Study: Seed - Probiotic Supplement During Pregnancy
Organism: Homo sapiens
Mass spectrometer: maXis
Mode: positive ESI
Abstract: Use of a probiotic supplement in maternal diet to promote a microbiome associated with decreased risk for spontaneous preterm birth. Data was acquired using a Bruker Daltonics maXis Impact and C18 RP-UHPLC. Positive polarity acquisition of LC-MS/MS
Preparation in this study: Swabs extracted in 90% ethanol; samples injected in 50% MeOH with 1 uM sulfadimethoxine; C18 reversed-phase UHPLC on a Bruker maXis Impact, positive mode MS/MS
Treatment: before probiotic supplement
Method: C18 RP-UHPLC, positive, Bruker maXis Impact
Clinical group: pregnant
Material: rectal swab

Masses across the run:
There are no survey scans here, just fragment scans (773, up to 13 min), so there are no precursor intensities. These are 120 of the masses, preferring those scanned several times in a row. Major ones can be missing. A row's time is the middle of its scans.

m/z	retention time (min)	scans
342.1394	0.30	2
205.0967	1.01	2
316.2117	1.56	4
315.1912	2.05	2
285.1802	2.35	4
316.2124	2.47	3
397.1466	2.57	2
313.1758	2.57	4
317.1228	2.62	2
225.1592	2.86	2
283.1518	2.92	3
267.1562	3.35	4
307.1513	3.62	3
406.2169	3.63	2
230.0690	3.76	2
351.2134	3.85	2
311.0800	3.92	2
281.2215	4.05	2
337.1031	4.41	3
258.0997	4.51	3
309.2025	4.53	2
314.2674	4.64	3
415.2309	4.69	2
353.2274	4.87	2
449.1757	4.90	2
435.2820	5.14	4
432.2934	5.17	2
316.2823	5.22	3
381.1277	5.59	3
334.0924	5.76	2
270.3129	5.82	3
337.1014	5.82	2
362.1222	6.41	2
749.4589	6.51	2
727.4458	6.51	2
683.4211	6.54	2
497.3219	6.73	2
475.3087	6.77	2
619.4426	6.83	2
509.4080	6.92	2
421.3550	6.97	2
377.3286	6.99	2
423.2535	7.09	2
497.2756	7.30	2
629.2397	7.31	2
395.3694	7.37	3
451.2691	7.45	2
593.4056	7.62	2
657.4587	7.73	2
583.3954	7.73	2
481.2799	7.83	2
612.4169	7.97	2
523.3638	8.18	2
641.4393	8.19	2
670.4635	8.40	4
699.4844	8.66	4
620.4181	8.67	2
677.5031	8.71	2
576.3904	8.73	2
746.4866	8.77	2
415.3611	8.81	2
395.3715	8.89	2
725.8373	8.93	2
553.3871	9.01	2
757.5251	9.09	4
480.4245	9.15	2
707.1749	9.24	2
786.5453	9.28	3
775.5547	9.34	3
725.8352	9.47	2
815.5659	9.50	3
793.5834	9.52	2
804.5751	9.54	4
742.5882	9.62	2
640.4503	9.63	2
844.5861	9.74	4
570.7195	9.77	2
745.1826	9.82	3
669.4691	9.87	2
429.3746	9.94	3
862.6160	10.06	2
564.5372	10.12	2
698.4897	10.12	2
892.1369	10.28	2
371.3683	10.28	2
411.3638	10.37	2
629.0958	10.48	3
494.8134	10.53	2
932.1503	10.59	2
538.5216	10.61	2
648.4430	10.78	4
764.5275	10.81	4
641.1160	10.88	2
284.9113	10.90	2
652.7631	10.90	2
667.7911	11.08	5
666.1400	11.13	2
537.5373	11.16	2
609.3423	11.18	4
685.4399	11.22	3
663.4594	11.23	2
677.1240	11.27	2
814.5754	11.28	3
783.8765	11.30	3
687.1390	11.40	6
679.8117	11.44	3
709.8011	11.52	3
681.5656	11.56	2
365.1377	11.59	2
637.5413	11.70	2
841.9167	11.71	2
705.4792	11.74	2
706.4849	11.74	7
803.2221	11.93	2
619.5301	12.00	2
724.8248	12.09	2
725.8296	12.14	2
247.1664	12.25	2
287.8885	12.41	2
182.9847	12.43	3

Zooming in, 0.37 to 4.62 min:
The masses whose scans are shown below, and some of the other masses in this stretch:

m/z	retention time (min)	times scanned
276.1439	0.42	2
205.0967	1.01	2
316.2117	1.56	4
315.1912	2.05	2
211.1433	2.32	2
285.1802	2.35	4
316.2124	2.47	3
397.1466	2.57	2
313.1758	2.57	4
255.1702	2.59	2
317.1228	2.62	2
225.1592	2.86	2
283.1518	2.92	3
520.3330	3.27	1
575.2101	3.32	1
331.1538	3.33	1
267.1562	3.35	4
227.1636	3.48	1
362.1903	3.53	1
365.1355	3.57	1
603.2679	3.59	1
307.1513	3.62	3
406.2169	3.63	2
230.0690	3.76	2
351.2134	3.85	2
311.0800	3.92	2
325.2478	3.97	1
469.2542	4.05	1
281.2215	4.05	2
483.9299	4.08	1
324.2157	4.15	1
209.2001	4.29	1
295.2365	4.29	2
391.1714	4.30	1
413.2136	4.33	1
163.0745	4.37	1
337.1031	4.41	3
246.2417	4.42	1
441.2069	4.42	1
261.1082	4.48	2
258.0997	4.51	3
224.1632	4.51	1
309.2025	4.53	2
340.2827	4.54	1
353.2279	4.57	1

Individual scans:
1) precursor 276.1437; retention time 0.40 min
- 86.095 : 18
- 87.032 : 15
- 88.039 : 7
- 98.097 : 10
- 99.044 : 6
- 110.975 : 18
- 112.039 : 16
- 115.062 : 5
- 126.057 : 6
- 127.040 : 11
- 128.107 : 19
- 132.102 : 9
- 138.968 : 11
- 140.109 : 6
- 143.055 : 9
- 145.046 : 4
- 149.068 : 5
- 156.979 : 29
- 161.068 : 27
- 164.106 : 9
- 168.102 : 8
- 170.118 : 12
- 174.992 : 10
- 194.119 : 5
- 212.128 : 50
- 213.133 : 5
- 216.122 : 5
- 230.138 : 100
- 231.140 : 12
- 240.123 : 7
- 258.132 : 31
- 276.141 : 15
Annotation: Tentative composition C12H22NO6+. (p = 0.59).
Assigned peaks: 276.141 C12H22NO6+ precursor | 258.132 C12H20NO5+ loss of H2O | 240.123 C12H18NO4+ loss of 2 H2O | 230.138 C11H20NO4+ loss of CH2O2 | 216.122 C10H18NO4+ loss of C2H4O2 | 212.128 C11H18NO3+ loss of CH2O2 + H2O | 194.119 C11H16NO2+ | 170.118 C9H16NO2+ | 168.102 C9H14NO2+ | 164.106 C10H14NO+ | 132.102 C6H14NO2+ | 128.107 C7H14NO+ | 127.040 C6H7O3+ | 126.057 C6H8NO2+ | 112.039 C5H6NO2+ | 99.044 C5H7O2+ | 98.097 C6H12N+ | 88.039 C3H6NO2+ | 86.095 C5H12N+

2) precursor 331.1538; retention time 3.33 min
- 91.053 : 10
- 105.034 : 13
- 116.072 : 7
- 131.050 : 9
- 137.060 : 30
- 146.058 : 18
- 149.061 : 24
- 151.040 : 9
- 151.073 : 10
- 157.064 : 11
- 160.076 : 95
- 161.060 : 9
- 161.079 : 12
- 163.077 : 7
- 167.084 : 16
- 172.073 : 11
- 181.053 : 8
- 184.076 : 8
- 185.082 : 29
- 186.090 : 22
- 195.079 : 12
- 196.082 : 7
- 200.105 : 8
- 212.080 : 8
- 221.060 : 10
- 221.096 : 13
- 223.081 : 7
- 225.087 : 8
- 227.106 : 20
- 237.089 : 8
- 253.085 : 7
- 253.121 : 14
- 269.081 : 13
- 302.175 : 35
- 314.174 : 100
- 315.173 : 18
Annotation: The ion is C19H23O5+. A better scan would help confirm this. Much of the strong signal is not assigned to this ion.

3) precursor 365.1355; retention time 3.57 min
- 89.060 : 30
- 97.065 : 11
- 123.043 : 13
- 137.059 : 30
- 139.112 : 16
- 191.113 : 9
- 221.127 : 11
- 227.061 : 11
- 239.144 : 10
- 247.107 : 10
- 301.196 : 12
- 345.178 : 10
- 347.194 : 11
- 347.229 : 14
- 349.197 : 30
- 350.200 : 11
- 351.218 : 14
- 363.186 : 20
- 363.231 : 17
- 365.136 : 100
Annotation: Tentative composition C17H26KO6+. This ion alone may not settle the call.

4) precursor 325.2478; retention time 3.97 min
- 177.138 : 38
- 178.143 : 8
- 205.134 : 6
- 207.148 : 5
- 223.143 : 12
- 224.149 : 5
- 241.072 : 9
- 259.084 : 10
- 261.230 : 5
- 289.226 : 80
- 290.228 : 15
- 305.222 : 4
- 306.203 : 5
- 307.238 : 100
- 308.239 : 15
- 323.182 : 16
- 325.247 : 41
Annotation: Ion C18H33N2O3+, likely [M+H]+ of C18H32N2O3; structure open. A better scan would help confirm this. (p = 0.76).
Assigned peaks: 325.247 C18H33N2O3+ precursor | 307.238 C18H31N2O2+ loss of H2O | 289.226 C18H29N2O+ loss of 2 H2O | 223.143 C12H19N2O2+ | 207.148 C12H19N2O+ | 177.138 C11H17N2+

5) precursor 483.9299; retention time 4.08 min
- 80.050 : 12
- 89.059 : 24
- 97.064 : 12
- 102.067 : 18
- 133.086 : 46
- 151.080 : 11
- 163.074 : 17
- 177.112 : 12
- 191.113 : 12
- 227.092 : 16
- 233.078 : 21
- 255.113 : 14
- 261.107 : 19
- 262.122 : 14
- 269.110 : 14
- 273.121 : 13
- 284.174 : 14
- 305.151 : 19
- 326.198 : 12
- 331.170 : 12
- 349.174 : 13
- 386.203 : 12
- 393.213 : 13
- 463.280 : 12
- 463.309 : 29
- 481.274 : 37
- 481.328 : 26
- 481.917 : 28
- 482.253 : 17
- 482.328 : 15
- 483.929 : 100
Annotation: Small ions: 89.059 C4H9O2+, 80.050 C5H6N+. No confident formula. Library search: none.

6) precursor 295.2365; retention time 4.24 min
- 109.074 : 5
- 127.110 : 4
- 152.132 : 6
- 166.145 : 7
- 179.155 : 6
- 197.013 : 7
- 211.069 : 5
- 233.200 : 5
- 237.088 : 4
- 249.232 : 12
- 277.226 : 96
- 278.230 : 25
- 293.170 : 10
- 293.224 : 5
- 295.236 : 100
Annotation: Losses from the precursor: H2O to 277.226, CH2O2 to 249.232. Formula candidates: C17H31N2O2+ 0.79. If right, neutral C17H30N2O2, [M+H]+. Under C17H31N2O2+: assigned product ions: 277.226 C17H29N2O+, 249.232 C16H29N2+, 233.200 C15H25N2+, 179.155 C11H19N2+, 127.110 C8H15O+. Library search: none.

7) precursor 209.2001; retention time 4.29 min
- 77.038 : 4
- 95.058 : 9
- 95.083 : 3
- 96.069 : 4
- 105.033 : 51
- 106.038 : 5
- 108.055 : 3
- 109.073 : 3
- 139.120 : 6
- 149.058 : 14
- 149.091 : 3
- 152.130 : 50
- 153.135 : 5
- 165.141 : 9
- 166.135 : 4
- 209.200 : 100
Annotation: Ion C13H25N2+, likely [M+H]+ of C13H24N2; structure open.

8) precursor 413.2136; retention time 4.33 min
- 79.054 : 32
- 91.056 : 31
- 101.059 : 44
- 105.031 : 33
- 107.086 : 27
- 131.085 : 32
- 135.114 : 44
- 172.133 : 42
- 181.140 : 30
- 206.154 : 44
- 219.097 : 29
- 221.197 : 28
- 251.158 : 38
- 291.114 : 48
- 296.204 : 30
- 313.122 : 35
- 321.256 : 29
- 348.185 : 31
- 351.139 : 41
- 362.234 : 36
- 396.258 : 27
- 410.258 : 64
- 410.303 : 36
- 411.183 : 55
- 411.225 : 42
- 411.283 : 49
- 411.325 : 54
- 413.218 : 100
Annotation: Tentative composition C19H34NaO8+. This ion alone may not settle the call. Much of the strong signal is not assigned to this ion.

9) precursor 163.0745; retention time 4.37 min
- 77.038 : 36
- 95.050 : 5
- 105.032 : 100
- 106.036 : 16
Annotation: Tentative composition C10H11O2+. A better scan would help confirm this. (p = 0.59).
Possible structures (probability): 0.19 Benzoylacetone, CC(=O)CC(=O)c1ccccc1 as [M+H]+ | 0.03 2-hydroxypropyl benzoate, CC(O)COC(=O)c1ccccc1 as [M+H-H2O]+ | 0.78 other
Assigned peaks: 105.032 C7H5O+ loss of C3H6O | 95.050 C6H7O+ loss of C4H4O | 77.038 C6H5+ loss of C4H6O2

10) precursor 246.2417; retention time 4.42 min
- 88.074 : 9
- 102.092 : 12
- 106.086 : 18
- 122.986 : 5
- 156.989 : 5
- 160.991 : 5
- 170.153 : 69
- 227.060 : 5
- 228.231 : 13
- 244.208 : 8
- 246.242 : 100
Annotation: The ion is C14H32NO2+. A better scan would help confirm this.

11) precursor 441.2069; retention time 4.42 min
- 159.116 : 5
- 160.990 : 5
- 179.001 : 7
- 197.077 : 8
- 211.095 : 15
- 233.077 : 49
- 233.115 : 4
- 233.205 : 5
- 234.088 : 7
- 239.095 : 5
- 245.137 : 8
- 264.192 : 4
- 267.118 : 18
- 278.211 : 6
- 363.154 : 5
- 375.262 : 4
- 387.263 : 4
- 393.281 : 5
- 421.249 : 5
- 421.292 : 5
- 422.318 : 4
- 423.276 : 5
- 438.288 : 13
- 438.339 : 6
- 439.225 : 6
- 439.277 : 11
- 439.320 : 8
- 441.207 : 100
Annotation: Ion C20H34NaO9+, likely [M+Na]+ of C20H34O9; structure open. A better scan would help confirm this. (p = 0.72).
Assigned peaks: 441.207 C20H34NaO9+ precursor | 267.118 C12H20NaO5+ | 233.077 C11H14NaO4+ | 197.077 C8H14NaO4+

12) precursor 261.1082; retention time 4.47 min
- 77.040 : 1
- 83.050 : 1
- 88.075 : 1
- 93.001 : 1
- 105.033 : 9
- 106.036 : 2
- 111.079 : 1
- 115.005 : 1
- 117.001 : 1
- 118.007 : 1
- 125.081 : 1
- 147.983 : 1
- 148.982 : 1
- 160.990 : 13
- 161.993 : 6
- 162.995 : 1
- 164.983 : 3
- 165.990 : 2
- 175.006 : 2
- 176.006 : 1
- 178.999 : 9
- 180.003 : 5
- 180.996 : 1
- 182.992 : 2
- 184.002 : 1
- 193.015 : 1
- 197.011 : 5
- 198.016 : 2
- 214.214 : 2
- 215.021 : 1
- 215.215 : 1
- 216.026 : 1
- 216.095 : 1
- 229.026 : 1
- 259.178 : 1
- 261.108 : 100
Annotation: Likely calcium adduct ion: CaC10H23NO2S+. (p = 0.59)

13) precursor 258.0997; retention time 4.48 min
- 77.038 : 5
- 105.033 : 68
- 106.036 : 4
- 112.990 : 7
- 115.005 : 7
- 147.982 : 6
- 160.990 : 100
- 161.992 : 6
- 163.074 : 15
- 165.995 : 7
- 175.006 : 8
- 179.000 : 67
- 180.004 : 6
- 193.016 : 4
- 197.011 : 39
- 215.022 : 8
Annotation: Reads as metal adduct ion. (p = 0.55)

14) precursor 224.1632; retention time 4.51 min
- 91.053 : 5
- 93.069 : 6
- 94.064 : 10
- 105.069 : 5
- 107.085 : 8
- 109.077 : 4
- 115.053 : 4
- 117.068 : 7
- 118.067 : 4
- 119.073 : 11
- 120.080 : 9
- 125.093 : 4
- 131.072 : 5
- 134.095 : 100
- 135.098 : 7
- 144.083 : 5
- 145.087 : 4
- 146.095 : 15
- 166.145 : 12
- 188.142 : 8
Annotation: Ion C13H22NO2+, likely [M+H]+ of C13H21NO2; structure open. (p = 0.89).
Assigned peaks: 188.142 C13H18N+ loss of 2 H2O | 146.095 C10H12N+ | 134.095 C9H12N+ loss of C4H10O2 | 120.080 C8H10N+ | 117.068 C9H9+ | 115.053 C9H7+ | 107.085 C8H11+ | 105.069 C8H9+ | 94.064 C6H8N+ | 93.069 C7H9+ | 91.053 C7H7+

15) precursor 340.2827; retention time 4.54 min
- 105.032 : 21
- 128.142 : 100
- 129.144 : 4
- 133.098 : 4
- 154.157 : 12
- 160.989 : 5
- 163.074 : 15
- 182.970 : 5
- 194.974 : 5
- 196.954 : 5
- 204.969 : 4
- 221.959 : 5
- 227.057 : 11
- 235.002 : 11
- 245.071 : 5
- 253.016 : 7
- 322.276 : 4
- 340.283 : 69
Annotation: Formula candidates: C20H38NO3+ 0.70. If right, neutral C20H37NO3, [M+H]+. Under C20H38NO3+: assigned ions: 322.276 C20H36NO2+, 163.074 C10H11O2+, 154.157 C10H20N+, 128.142 C8H18N+, 105.032 C7H5O+. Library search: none.

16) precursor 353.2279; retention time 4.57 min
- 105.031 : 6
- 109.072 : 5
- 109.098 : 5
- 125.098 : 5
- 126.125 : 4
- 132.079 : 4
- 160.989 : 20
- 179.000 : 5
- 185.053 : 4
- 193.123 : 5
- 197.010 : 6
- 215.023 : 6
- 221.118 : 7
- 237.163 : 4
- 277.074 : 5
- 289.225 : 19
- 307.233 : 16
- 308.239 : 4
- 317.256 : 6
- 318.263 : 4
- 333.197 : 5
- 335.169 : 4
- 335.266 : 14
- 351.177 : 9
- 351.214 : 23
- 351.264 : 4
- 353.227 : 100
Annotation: Tentative composition C18H34NaO5+. A better scan would help confirm this.

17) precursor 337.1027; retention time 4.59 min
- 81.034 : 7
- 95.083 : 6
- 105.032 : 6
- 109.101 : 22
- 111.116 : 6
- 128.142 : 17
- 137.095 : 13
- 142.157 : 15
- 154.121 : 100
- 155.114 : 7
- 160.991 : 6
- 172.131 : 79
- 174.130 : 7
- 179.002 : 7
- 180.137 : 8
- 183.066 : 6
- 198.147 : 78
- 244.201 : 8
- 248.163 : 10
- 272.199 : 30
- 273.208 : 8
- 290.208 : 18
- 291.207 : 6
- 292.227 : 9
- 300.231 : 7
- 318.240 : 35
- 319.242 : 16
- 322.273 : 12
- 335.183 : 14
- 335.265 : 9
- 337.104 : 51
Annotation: The ion is C18H18NaO5+. This ion alone may not settle the call. Much of the strong signal is not assigned to this ion.

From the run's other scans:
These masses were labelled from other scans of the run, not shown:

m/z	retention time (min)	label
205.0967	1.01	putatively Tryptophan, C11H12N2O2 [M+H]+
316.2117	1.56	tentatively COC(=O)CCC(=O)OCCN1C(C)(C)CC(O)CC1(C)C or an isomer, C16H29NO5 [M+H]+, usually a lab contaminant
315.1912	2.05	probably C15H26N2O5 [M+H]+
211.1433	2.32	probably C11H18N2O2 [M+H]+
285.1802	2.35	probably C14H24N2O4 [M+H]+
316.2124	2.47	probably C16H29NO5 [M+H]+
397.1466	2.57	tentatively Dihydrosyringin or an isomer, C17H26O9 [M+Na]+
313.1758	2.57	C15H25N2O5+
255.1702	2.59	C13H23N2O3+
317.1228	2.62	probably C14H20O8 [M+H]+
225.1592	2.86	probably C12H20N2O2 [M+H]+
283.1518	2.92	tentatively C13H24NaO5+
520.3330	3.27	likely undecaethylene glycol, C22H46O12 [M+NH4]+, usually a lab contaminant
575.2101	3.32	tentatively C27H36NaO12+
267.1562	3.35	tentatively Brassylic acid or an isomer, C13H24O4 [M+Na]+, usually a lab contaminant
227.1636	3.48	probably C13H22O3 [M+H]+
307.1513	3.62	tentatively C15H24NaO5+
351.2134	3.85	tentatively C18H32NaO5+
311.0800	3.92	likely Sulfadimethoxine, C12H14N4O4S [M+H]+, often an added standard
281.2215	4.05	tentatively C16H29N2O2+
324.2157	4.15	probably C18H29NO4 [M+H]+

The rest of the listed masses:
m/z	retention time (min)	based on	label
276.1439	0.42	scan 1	tentatively C12H22NO6+
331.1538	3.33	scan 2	probably C19H23O5+ (the spectrum may be mixed)
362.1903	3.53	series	likely an ethoxylated polymer, in a series 44.026 Da apart in neutral mass
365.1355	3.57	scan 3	tentatively C17H26KO6+
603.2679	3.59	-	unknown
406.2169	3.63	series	likely an ethoxylated polymer, in a series 44.026 Da apart in neutral mass
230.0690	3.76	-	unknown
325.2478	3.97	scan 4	probably C18H32N2O3 [M+H]+
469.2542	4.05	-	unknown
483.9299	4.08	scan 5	unknown
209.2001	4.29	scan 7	probably C13H24N2 [M+H]+
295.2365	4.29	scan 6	unknown
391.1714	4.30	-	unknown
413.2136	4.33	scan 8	tentatively C19H34NaO8+ (the spectrum may be mixed)
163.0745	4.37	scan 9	tentatively C10H11O2+
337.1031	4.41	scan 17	probably C18H18NaO5+ (the spectrum may be mixed)
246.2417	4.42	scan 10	probably C14H32NO2+
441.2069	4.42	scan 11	probably C20H34O9 [M+Na]+
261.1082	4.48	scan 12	probably a calcium adduct ion
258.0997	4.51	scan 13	probably a metal adduct ion
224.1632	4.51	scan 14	probably C13H21NO2 [M+H]+
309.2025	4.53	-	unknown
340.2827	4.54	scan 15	unknown
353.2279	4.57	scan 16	tentatively C18H34NaO5+